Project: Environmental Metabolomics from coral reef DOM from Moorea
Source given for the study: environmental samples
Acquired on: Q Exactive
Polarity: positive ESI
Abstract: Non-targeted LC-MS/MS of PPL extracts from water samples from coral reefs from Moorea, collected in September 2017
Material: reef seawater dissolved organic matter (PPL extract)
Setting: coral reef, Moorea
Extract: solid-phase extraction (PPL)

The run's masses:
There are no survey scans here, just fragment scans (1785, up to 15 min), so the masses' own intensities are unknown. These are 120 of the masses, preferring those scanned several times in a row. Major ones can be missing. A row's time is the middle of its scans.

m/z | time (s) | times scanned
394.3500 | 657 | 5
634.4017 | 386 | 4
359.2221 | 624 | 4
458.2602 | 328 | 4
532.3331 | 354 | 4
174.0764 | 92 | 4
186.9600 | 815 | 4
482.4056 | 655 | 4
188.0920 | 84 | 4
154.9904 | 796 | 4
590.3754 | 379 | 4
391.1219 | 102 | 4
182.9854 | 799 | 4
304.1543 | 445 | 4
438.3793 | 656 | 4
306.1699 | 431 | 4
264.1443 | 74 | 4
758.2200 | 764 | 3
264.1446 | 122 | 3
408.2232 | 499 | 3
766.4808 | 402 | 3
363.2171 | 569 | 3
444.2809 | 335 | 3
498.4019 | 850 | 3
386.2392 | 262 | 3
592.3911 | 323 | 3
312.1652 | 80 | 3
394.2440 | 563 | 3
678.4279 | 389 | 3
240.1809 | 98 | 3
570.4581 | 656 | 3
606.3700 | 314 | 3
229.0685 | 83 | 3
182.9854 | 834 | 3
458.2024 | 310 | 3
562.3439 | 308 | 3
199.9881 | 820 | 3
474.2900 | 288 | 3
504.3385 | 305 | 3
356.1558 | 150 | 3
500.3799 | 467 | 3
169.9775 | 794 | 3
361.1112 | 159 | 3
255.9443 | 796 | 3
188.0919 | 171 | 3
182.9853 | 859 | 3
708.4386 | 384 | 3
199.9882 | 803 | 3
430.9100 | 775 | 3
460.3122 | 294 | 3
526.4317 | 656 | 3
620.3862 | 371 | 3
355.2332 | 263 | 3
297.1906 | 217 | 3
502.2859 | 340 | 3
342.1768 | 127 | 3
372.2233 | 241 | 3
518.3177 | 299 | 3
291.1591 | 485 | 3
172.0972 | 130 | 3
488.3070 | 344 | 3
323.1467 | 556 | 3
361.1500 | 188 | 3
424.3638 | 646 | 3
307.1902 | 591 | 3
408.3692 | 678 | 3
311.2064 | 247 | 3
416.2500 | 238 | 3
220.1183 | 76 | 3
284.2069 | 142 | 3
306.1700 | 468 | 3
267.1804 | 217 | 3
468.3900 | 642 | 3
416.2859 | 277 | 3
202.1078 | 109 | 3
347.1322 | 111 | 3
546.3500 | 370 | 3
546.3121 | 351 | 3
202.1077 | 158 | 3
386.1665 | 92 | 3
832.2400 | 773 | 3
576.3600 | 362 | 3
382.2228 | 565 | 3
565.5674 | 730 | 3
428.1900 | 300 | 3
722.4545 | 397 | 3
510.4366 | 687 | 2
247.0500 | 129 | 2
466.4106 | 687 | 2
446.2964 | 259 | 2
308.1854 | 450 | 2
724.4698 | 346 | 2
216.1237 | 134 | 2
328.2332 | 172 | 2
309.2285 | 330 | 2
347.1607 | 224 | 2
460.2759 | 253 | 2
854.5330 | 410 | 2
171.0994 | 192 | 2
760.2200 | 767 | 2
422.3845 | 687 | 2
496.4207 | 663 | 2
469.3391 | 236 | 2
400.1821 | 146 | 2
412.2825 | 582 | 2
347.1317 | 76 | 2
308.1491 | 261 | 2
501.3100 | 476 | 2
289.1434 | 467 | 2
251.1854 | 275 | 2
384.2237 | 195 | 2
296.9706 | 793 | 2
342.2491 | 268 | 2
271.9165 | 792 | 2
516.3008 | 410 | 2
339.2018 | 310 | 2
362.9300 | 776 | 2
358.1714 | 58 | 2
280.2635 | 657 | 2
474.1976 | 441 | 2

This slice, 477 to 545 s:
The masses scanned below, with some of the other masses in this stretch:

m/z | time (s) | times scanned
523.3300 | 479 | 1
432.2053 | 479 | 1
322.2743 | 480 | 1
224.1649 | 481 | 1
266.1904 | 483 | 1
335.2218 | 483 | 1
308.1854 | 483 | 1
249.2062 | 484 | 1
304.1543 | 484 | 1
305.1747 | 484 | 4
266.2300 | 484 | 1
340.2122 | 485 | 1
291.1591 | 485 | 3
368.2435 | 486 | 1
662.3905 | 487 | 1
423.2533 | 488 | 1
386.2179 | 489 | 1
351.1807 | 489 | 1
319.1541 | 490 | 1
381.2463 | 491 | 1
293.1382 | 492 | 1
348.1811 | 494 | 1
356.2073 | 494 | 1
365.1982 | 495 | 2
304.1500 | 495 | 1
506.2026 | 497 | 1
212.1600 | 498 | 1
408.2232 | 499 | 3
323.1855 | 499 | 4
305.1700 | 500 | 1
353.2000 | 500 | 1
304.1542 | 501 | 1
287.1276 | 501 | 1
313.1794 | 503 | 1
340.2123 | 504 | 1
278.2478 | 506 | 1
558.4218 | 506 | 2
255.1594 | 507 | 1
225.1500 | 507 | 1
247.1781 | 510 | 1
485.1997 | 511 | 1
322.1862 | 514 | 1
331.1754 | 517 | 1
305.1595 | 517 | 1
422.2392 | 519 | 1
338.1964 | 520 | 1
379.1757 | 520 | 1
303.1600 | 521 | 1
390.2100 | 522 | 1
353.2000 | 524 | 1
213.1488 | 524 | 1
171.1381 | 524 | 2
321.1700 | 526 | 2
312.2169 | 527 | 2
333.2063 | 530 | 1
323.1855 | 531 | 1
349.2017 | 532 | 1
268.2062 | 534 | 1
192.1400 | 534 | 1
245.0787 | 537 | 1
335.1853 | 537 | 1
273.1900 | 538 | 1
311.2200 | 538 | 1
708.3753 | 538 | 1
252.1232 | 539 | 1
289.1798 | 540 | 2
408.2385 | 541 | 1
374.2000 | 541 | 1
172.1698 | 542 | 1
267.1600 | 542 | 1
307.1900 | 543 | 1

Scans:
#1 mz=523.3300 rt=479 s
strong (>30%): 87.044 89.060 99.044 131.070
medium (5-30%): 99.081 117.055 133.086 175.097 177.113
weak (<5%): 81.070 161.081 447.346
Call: Small ions: 133.086 C6H13O3+, 131.070 C6H11O3+, 117.055 C5H9O3+, 99.081 C6H11O+, 99.044 C5H7O2+, 89.060 C4H9O2+, 87.044 C4H7O2+. Often a marker: 133.086 (polyethylene glycol unit), 89.060 (polyethylene glycol unit); isomers are possible.

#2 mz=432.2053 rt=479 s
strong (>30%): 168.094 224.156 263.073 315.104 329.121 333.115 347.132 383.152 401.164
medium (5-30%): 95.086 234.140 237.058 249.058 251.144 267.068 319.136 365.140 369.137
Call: Neutral losses: CH5N to 401.164. Small ions: 95.086 C7H11+.

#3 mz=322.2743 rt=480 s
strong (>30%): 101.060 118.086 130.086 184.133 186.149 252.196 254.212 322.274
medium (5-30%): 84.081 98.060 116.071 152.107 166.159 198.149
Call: Composition C20H36NO2+; not identified further.
Assigned peaks: 322.274 = precursor; 254.212 = C15H28NO2+ (C5H8 lost); 252.196 = C15H26NO2+ (C5H10 lost); 198.149 = C11H20NO2+ (C9H16 lost); 186.149 = C10H20NO2+ (C10H16 lost); 184.133 = C10H18NO2+ (C10H18 lost); 166.159 = C11H20N+ (C9H16O2 lost); 152.107 = C9H14NO+ (C11H22O lost); 130.086 = C6H12NO2+ (C14H24 lost); 118.086 = C5H12NO2+; 116.071 = C5H10NO2+; 101.060 = C5H9O2+; 98.060 = C5H8NO+; 84.081 = C5H10N+

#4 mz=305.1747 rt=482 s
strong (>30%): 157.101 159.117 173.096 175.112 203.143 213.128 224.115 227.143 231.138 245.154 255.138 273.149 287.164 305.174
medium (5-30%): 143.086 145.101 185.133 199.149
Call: Composition C18H25O4+; not identified further.
Assigned peaks: 305.174 = precursor; 287.164 = C18H23O3+ (H2O lost); 273.149 = C17H21O3+ (CH4O lost); 255.138 = C17H19O2+; 245.154 = C16H21O2+ (C2H4O2 lost); 231.138 = C15H19O2+ (C3H6O2 lost); 227.143 = C16H19O+ (C2H6O3 lost); 213.128 = C15H17O+ (C3H8O3 lost); 203.143 = C14H19O+ (C4H6O3 lost); 199.149 = C15H19+ (C3H6O4 lost); 185.133 = C14H17+ (C4H8O4 lost); 175.112 = C12H15O+ (C6H10O3 lost); 173.096 = C12H13O+ (C6H12O3 lost); 159.117 = C12H15+ (C6H10O4 lost); 157.101 = C12H13+ (C6H12O4 lost); 145.101 = C11H13+ (C7H12O4 lost); 143.086 = C11H11+ (C7H14O4 lost)

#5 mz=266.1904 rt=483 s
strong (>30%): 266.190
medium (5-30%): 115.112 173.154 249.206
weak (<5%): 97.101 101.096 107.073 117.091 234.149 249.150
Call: Small ions: 173.154 C10H21O2+, 117.091 C6H13O2+, 115.112 C7H15O+.

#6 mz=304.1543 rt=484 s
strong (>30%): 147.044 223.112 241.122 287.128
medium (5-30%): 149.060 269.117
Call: Composition C17H22NO4+; not identified further.
Assigned peaks: 287.128 = C17H19O4+ (NH3 lost); 269.117 = C17H17O3+ (H2O + NH3 lost); 241.122 = C16H17O2+ (CH5NO2 lost); 223.112 = C16H15O+; 149.060 = C9H9O2+ (C8H13NO2 lost); 147.044 = C9H7O2+ (C8H15NO2 lost)

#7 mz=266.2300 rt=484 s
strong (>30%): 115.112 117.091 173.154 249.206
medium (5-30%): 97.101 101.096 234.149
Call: No confident match or formula.

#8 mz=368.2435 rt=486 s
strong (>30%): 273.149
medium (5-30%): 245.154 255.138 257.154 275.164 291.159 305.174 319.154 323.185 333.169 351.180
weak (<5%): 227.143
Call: Likely formula C20H30O5 ([M+NH4]+, ion C20H34NO5+).
Assigned peaks: 323.185 = C18H27O5+ (C2H7N lost); 305.174 = C18H25O4+; 291.159 = C17H23O4+; 275.164 = C17H23O3+; 273.149 = C17H21O3+; 257.154 = C17H21O2+; 255.138 = C17H19O2+

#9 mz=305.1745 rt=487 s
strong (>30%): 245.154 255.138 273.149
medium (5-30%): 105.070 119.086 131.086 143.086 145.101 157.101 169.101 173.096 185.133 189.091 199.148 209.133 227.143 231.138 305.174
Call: Composition C18H25O4+; not identified further.
Assigned peaks: 305.174 = precursor; 273.149 = C17H21O3+ (CH4O lost); 255.138 = C17H19O2+; 245.154 = C16H21O2+ (C2H4O2 lost); 231.138 = C15H19O2+ (C3H6O2 lost); 227.143 = C16H19O+ (C2H6O3 lost); 209.133 = C16H17+; 199.148 = C15H19+ (C3H6O4 lost); 189.091 = C12H13O2+ (C6H12O2 lost); 185.133 = C14H17+ (C4H8O4 lost); 173.096 = C12H13O+ (C6H12O3 lost); 169.101 = C13H13+ (C5H12O4 lost); 157.101 = C12H13+ (C6H12O4 lost); 145.101 = C11H13+ (C7H12O4 lost); 143.086 = C11H11+ (C7H14O4 lost); 131.086 = C10H11+ (C8H14O4 lost); 119.086 = C9H11+ (C9H14O4 lost); 105.070 = C8H9+

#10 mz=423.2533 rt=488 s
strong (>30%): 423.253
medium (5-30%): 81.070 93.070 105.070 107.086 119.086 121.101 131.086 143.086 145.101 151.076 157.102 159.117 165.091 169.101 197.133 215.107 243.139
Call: Composition C27H35O4+; not identified further.
Assigned peaks: 423.253 = precursor; 243.139 = C16H19O2+ (C11H16O2 lost); 215.107 = C14H15O2+; 197.133 = C15H17+; 169.101 = C13H13+; 165.091 = C10H13O2+; 159.117 = C12H15+; 157.102 = C12H13+; 151.076 = C9H11O2+; 145.101 = C11H13+; 143.086 = C11H11+; 131.086 = C10H11+; 121.101 = C9H13+; 119.086 = C9H11+; 107.086 = C8H11+; 105.070 = C8H9+; 93.070 = C7H9+; 81.070 = C6H9+

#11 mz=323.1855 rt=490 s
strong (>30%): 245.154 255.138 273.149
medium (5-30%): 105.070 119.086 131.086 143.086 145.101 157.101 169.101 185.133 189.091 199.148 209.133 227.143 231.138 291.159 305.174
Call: Composition C18H27O5+; not identified further.
Assigned peaks: 305.174 = C18H25O4+ (H2O lost); 291.159 = C17H23O4+ (CH4O lost); 273.149 = C17H21O3+; 255.138 = C17H19O2+; 245.154 = C16H21O2+ (C2H6O3 lost); 231.138 = C15H19O2+ (C3H8O3 lost); 227.143 = C16H19O+; 209.133 = C16H17+; 199.148 = C15H19+ (C3H8O5 lost); 189.091 = C12H13O2+ (C6H14O3 lost); 185.133 = C14H17+ (C4H10O5 lost); 169.101 = C13H13+; 157.101 = C12H13+ (C6H14O5 lost); 145.101 = C11H13+ (C7H14O5 lost); 143.086 = C11H11+ (C7H16O5 lost); 131.086 = C10H11+ (C8H16O5 lost); 119.086 = C9H11+; 105.070 = C8H9+

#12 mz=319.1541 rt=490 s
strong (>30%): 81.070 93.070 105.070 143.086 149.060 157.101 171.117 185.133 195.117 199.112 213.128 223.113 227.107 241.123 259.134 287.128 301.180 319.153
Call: Composition C18H23O5+; not identified further.
Assigned peaks: 319.153 = precursor; 287.128 = C17H19O4+ (CH4O lost); 259.134 = C16H19O3+ (C2H4O2 lost); 241.123 = C16H17O2+ (C2H6O3 lost); 227.107 = C15H15O2+ (C3H8O3 lost); 223.113 = C16H15O+; 213.128 = C15H17O+ (C3H6O4 lost); 199.112 = C14H15O+ (C4H8O4 lost); 195.117 = C15H15+ (C3H8O5 lost); 185.133 = C14H17+ (C4H6O5 lost); 171.117 = C13H15+ (C5H8O5 lost); 157.101 = C12H13+ (C6H10O5 lost); 149.060 = C9H9O2+ (C9H14O3 lost); 143.086 = C11H11+ (C7H12O5 lost); 105.070 = C8H9+; 93.070 = C7H9+; 81.070 = C6H9+

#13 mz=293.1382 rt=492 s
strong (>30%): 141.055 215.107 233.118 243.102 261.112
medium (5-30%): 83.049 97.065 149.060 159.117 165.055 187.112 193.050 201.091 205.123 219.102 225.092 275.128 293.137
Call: Composition C16H21O5+; not identified further.
Assigned peaks: 293.137 = precursor; 275.128 = C16H19O4+ (H2O lost); 261.112 = C15H17O4+ (CH4O lost); 243.102 = C15H15O3+; 233.118 = C14H17O3+ (C2H4O2 lost); 225.092 = C15H13O2+; 219.102 = C13H15O3+ (C3H6O2 lost); 215.107 = C14H15O2+ (C2H6O3 lost); 205.123 = C13H17O2+ (C3H4O3 lost); 201.091 = C13H13O2+ (C3H8O3 lost); 193.050 = C10H9O4+ (C6H12O lost); 187.112 = C13H15O+ (C3H6O4 lost); 165.055 = C9H9O3+ (C7H12O2 lost); 159.117 = C12H15+ (C4H6O5 lost); 149.060 = C9H9O2+ (C7H12O3 lost); 141.055 = C7H9O3+ (C9H12O2 lost); 97.065 = C6H9O+ (C10H12O4 lost); 83.049 = C5H7O+

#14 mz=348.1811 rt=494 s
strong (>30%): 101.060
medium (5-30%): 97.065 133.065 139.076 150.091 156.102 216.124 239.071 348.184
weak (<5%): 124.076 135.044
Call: Composition C19H26NO5+; not identified further.
Assigned peaks: 348.184 = precursor; 216.124 = C10H18NO4+ (C9H8O lost); 156.102 = C8H14NO2+ (C11H12O3 lost); 150.091 = C9H12NO+ (C10H14O4 lost); 139.076 = C8H11O2+; 135.044 = C8H7O2+; 133.065 = C9H9O+; 124.076 = C7H10NO+; 101.060 = C5H9O2+; 97.065 = C6H9O+

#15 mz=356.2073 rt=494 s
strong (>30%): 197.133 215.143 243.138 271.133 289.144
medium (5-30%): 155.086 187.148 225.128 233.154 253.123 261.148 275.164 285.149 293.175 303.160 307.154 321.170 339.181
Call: Likely formula C18H26O6 ([M+NH4]+, ion C18H30NO6+).
Assigned peaks: 339.181 = C18H27O6+ (NH3 lost); 321.170 = C18H25O5+ (H2O + NH3 lost); 307.154 = C17H23O5+; 303.160 = C18H23O4+ (2 H2O + NH3 lost); 293.175 = C17H25O4+ (CH5NO2 lost); 289.144 = C17H21O4+; 285.149 = C18H21O3+; 275.164 = C17H23O3+; 271.133 = C17H19O3+; 261.148 = C16H21O3+; 253.123 = C17H17O2+; 243.138 = C16H19O2+; 233.154 = C15H21O2+ (C3H9NO4 lost); 225.128 = C16H17O+; 215.143 = C15H19O+; 197.133 = C15H17+; 187.148 = C14H19+ (C4H11NO6 lost); 155.086 = C12H11+

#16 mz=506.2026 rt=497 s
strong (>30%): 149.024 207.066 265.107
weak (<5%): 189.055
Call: Likely formula C25H28O10 ([M+NH4]+, ion C25H32NO10+).
Structure candidates for C25H28O10 [M+NH4]+, most likely first: CC(O)COC(=O)c1ccc(C(=O)OCC(C)OC(=O)c2ccc(C(=O)OCC(C)O)cc2)cc1, p=0.06; CC(O)COC(=O)c1ccccc1C(=O)OCC(C)OC(=O)c1ccccc1C(=O)OCC(C)O (in silico), p=0.04; not listed, p=0.90
Assigned peaks: 265.107 = C14H17O5+; 207.066 = C11H11O4+; 189.055 = C11H9O3+; 149.024 = C8H5O3+

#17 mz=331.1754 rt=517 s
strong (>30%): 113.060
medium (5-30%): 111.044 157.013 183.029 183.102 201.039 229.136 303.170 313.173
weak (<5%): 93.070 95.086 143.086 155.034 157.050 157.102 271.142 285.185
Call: Likely formula C16H26O7 ([M+H]+, ion C16H27O7+). A better scan would help confirm this.
Assigned peaks: 201.039 = C8H9O6+ (C8H18O lost); 183.102 = C10H15O3+ (C6H12O4 lost); 157.102 = C12H13+; 157.050 = C7H9O4+ (C9H18O3 lost); 157.013 = C6H5O5+ (C10H22O2 lost); 155.034 = C7H7O4+ (C9H20O3 lost); 143.086 = C11H11+; 113.060 = C6H9O2+; 111.044 = C6H7O2+; 95.086 = C7H11+; 93.070 = C7H9+

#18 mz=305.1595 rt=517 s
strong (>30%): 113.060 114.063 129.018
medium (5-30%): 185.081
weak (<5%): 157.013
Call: Likely formula C14H24O7 ([M+H]+, ion C14H25O7+).
Structure candidates for C14H24O7 [M+H]+, most likely first: 5-butoxy-3-butoxycarbonyl-3-hydroxy-5-oxopentanoic acid, CCCCOC(=O)CC(O)(CC(=O)O)C(=O)OCCCC, p=0.18; 1,3-Dibutyl citrate, CCCCOC(=O)CC(O)(CC(=O)OCCCC)C(=O)O, p=0.10; CCCCOC(=O)CC(O)(CC(=O)OCC)C(=O)OCC, p=0.08; not listed, p=0.64
Assigned peaks: 185.081 = C9H13O4+ (C5H12O3 lost); 157.013 = C6H5O5+; 129.018 = C5H5O4+ (C9H20O3 lost); 113.060 = C6H9O2+ (C8H16O5 lost)

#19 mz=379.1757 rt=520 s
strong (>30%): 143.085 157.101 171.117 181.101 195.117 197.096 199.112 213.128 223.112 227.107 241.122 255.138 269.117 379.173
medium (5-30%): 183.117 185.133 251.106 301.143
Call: Formula candidates: C20H27O7+ 0.82. Top candidate: [M+H]+ of C20H26O7. If C20H27O7+: peaks explained: 301.143 C18H21O4+, 269.117 C17H17O3+, 255.138 C17H19O2+, 251.106 C17H15O2+, 241.122 C16H17O2+, 227.107 C15H15O2+, 213.128 C15H17O+, 199.112 C14H15O+, 197.096 C14H13O+, 195.117 C15H15+, 185.133 C14H17+, 183.117 C14H15+, 181.101 C14H13+, 171.117 C13H15+, 157.101 C12H13+, 143.085 C11H11+. Neutral losses: C6H12O6 to 199.112.

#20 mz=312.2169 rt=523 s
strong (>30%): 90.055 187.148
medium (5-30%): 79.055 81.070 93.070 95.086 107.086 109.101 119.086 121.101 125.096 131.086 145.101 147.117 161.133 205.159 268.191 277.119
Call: Composition C17H30NO4+; not identified further.
Assigned peaks: 268.191 = C15H26NO3+ (C2H4O lost); 205.159 = C14H21O+ (C3H9NO3 lost); 187.148 = C14H19+; 161.133 = C12H17+ (C5H13NO4 lost); 147.117 = C11H15+ (C6H15NO4 lost); 145.101 = C11H13+; 131.086 = C10H11+; 125.096 = C8H13O+ (C9H17NO3 lost); 121.101 = C9H13+ (C8H17NO4 lost); 119.086 = C9H11+ (C8H19NO4 lost); 109.101 = C8H13+; 107.086 = C8H11+; 95.086 = C7H11+; 93.070 = C7H9+; 90.055 = C3H8NO2+; 81.070 = C6H9+; 79.055 = C6H7+

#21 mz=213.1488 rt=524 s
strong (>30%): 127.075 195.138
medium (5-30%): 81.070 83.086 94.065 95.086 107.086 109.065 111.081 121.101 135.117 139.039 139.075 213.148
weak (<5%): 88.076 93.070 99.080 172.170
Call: Composition C12H21O3+; not identified further.
Assigned peaks: 213.148 = precursor; 195.138 = C12H19O2+ (H2O lost); 139.075 = C8H11O2+ (C4H10O lost); 135.117 = C10H15+ (C2H6O3 lost); 127.075 = C7H11O2+ (C5H10O lost); 121.101 = C9H13+ (C3H8O3 lost); 111.081 = C7H11O+ (C5H10O2 lost); 109.065 = C7H9O+ (C5H12O2 lost); 107.086 = C8H11+ (C4H10O3 lost); 99.080 = C6H11O+ (C6H10O2 lost); 95.086 = C7H11+ (C5H10O3 lost); 93.070 = C7H9+ (C5H12O3 lost); 83.086 = C6H11+ (C6H10O3 lost); 81.070 = C6H9+ (C6H12O3 lost)

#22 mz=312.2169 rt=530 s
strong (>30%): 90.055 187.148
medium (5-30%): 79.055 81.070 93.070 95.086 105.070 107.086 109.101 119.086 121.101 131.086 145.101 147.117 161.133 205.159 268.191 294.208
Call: Composition C17H30NO4+; not identified further.
Assigned peaks: 268.191 = C15H26NO3+ (C2H4O lost); 205.159 = C14H21O+ (C3H9NO3 lost); 187.148 = C14H19+; 161.133 = C12H17+ (C5H13NO4 lost); 147.117 = C11H15+ (C6H15NO4 lost); 145.101 = C11H13+; 131.086 = C10H11+; 121.101 = C9H13+ (C8H17NO4 lost); 119.086 = C9H11+ (C8H19NO4 lost); 109.101 = C8H13+; 107.086 = C8H11+; 105.070 = C8H9+; 95.086 = C7H11+; 93.070 = C7H9+; 90.055 = C3H8NO2+; 81.070 = C6H9+; 79.055 = C6H7+

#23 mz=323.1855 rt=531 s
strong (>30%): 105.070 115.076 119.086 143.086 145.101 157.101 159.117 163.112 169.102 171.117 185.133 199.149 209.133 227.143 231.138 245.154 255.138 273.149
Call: Composition C18H27O5+; not identified further.
Assigned peaks: 273.149 = C17H21O3+; 255.138 = C17H19O2+; 245.154 = C16H21O2+ (C2H6O3 lost); 231.138 = C15H19O2+ (C3H8O3 lost); 227.143 = C16H19O+; 209.133 = C16H17+; 199.149 = C15H19+ (C3H8O5 lost); 185.133 = C14H17+ (C4H10O5 lost); 171.117 = C13H15+ (C5H12O5 lost); 169.102 = C13H13+; 163.112 = C11H15O+ (C7H12O4 lost); 159.117 = C12H15+ (C6H12O5 lost); 157.101 = C12H13+ (C6H14O5 lost); 145.101 = C11H13+ (C7H14O5 lost); 143.086 = C11H11+ (C7H16O5 lost); 119.086 = C9H11+; 115.076 = C6H11O2+; 105.070 = C8H9+

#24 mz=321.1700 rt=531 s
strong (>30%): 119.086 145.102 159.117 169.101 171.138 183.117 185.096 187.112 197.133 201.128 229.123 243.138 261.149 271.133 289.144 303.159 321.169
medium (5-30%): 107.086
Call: Likely formula C18H24O5 ([M+H]+, ion C18H25O5+).
Assigned peaks: 321.169 = precursor; 303.159 = C18H23O4+ (H2O lost); 289.144 = C17H21O4+ (CH4O lost); 271.133 = C17H19O3+; 261.149 = C16H21O3+ (C2H4O2 lost); 243.138 = C16H19O2+ (C2H6O3 lost); 229.123 = C15H17O2+ (C3H8O3 lost); 201.128 = C14H17O+ (C4H8O4 lost); 197.133 = C15H17+ (C3H8O5 lost); 187.112 = C13H15O+ (C5H10O4 lost); 185.096 = C13H13O+ (C5H12O4 lost); 183.117 = C14H15+ (C4H10O5 lost); 171.138 = C10H19O2+ (C8H6O3 lost); 169.101 = C13H13+ (C5H12O5 lost); 159.117 = C12H15+ (C6H10O5 lost); 145.102 = C11H13+ (C7H12O5 lost); 119.086 = C9H11+; 107.086 = C8H11+

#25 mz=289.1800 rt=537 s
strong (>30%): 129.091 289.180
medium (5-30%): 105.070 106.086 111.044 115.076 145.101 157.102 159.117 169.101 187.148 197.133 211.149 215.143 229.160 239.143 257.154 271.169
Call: Composition C18H25O3+; not identified further.
Assigned peaks: 289.180 = precursor; 271.169 = C18H23O2+ (H2O lost); 257.154 = C17H21O2+ (CH4O lost); 239.143 = C17H19O+; 229.160 = C16H21O+ (C2H4O2 lost); 215.143 = C15H19O+ (C3H6O2 lost); 211.149 = C16H19+ (C2H6O3 lost); 197.133 = C15H17+ (C3H8O3 lost); 187.148 = C14H19+ (C4H6O3 lost); 169.101 = C13H13+ (C5H12O3 lost); 159.117 = C12H15+ (C6H10O3 lost); 157.102 = C12H13+ (C6H12O3 lost); 145.101 = C11H13+ (C7H12O3 lost); 129.091 = C7H13O2+ (C11H12O lost); 115.076 = C6H11O2+ (C12H14O lost); 111.044 = C6H7O2+ (C12H18O lost); 105.070 = C8H9+ (C10H16O3 lost)

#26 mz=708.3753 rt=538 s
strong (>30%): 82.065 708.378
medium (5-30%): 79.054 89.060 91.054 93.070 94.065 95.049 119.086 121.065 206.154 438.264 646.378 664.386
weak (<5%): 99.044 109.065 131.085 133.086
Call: Formula candidates: C40H54NO10+ 0.58. Top candidate: [M+H]+ of C40H53NO10. If C40H54NO10+: assigned ions: 664.386 C39H54NO8+, 438.264 C27H36NO4+, 206.154 C13H20NO+, 131.085 C10H11+, 121.065 C8H9O+, 119.086 C9H11+, 109.065 C7H9O+, 99.044 C5H7O2+, 95.049 C6H7O+, 94.065 C6H8N+, 93.070 C7H9+, 91.054 C7H7+, 82.065 C5H8N+, 79.054 C6H7+. Neutral losses: CO2 to 664.386.

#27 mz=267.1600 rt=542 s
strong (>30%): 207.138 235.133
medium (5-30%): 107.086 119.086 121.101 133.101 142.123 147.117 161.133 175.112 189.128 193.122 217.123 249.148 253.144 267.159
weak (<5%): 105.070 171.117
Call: Level 3: related to the [M+H]+ ion of Methyl jasmonate, CCC=CCC1C(=O)CCC1CC(=O)OC, with +C2H2O (+42.0106 Da). Likely C15H22O4, observed as [M+H]+. The scaffold is a hypothesis.
Assigned peaks: 267.159 = precursor; 249.148 = C15H21O3+ (H2O lost); 235.133 = C14H19O3+ (CH4O lost); 217.123 = C14H17O2+; 207.138 = C13H19O2+ (C2H4O2 lost); 193.122 = C12H17O2+ (C3H6O2 lost); 189.128 = C13H17O+ (C2H6O3 lost); 175.112 = C12H15O+ (C3H8O3 lost); 161.133 = C12H17+ (C3H6O4 lost); 147.117 = C11H15+ (C4H8O4 lost); 133.101 = C10H13+ (C5H10O4 lost); 121.101 = C9H13+ (C6H10O4 lost); 119.086 = C9H11+ (C6H12O4 lost); 107.086 = C8H11+ (C7H12O4 lost); 105.070 = C8H9+ (C7H14O4 lost)

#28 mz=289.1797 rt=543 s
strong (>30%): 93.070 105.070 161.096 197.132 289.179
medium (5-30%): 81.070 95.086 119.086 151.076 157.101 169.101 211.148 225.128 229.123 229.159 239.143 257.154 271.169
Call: Composition C18H25O3+; not identified further.
Assigned peaks: 289.179 = precursor; 271.169 = C18H23O2+ (H2O lost); 257.154 = C17H21O2+ (CH4O lost); 239.143 = C17H19O+; 229.159 = C16H21O+ (C2H4O2 lost); 229.123 = C15H17O2+ (C3H8O lost); 225.128 = C16H17O+; 211.148 = C16H19+ (C2H6O3 lost); 197.132 = C15H17+ (C3H8O3 lost); 169.101 = C13H13+ (C5H12O3 lost); 161.096 = C11H13O+ (C7H12O2 lost); 157.101 = C12H13+ (C6H12O3 lost); 151.076 = C9H11O2+ (C9H14O lost); 119.086 = C9H11+ (C9H14O3 lost); 105.070 = C8H9+ (C10H16O3 lost); 95.086 = C7H11+ (C11H14O3 lost); 93.070 = C7H9+ (C11H16O3 lost); 81.070 = C6H9+

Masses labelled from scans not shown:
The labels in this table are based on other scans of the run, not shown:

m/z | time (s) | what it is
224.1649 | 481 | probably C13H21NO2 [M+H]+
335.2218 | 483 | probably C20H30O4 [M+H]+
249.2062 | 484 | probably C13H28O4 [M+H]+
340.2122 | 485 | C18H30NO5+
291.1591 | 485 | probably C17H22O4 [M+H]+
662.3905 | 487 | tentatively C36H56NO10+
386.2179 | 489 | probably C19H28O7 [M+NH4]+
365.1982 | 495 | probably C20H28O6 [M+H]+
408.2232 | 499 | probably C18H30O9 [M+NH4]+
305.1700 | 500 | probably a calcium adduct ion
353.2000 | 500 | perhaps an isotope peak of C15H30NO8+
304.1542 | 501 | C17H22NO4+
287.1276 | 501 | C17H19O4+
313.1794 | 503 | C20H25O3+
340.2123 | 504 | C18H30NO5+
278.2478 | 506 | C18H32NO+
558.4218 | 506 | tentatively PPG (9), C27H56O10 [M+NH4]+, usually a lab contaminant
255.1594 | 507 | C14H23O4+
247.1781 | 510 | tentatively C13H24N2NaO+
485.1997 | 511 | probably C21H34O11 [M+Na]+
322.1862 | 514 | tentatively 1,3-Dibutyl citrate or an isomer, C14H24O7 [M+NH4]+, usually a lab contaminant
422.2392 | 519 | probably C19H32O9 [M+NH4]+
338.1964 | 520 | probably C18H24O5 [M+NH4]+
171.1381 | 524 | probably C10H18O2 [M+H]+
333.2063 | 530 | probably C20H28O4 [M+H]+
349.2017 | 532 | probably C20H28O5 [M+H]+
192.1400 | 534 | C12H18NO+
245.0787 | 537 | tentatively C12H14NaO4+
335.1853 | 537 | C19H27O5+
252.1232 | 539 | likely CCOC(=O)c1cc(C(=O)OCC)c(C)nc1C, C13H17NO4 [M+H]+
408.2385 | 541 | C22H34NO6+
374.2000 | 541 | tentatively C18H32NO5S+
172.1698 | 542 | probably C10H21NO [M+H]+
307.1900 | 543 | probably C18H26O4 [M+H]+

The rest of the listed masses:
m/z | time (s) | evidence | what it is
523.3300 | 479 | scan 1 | no label
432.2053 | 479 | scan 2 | no label
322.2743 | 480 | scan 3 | C20H36NO2+
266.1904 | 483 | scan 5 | no label
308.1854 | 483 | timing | probably [M+NH4]+ of the molecule that gives 291.1591 (C17H22O4)
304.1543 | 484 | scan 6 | C17H22NO4+
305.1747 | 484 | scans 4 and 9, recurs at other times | C18H25O4+ (perhaps background, or a peak's tail)
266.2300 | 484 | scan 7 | no label
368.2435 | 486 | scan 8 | probably C20H30O5 [M+NH4]+
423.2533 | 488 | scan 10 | C27H35O4+
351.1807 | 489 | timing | probably [M+H-H2O]+ of the molecule that gives 386.2179 (C19H28O7)
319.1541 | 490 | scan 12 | C18H23O5+
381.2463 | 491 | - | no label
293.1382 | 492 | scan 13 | C16H21O5+
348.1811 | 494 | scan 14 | C19H26NO5+
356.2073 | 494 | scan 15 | probably C18H26O6 [M+NH4]+
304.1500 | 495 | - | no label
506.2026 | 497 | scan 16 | probably C25H28O10 [M+NH4]+
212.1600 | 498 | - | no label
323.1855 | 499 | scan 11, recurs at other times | C18H27O5+ (perhaps background, or a peak's tail)
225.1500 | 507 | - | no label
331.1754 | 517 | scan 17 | probably C16H26O7 [M+H]+
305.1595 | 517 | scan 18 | probably C14H24O7 [M+H]+
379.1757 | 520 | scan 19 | no label
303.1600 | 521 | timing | probably [M+H-H2O]+ of the molecule that gives 321.1700 (C18H24O5)
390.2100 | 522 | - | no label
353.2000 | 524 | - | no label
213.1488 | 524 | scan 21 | C12H21O3+
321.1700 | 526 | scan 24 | probably C18H24O5 [M+H]+
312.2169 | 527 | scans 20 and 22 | C17H30NO4+
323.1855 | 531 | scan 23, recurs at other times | C18H27O5+ (perhaps background, or a peak's tail)
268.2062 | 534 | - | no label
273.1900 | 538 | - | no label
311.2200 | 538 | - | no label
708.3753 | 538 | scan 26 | no label
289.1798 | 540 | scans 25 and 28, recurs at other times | C18H25O3+ (perhaps background, or a peak's tail)
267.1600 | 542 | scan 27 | probably C15H22O4 [M+H]+

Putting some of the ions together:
- At 485 s, 2 masses probably come from one molecule, C17H22O4: 291.1591 [M+H]+ and 308.1854 [M+NH4]+.
- At 489 s, 2 masses probably come from one molecule, C19H28O7: 386.2179 [M+NH4]+ and 351.1807 [M+H-H2O]+.
- At 526 s, 2 masses probably come from one molecule, C18H24O5: 321.1700 [M+H]+ and 303.1600 [M+H-H2O]+.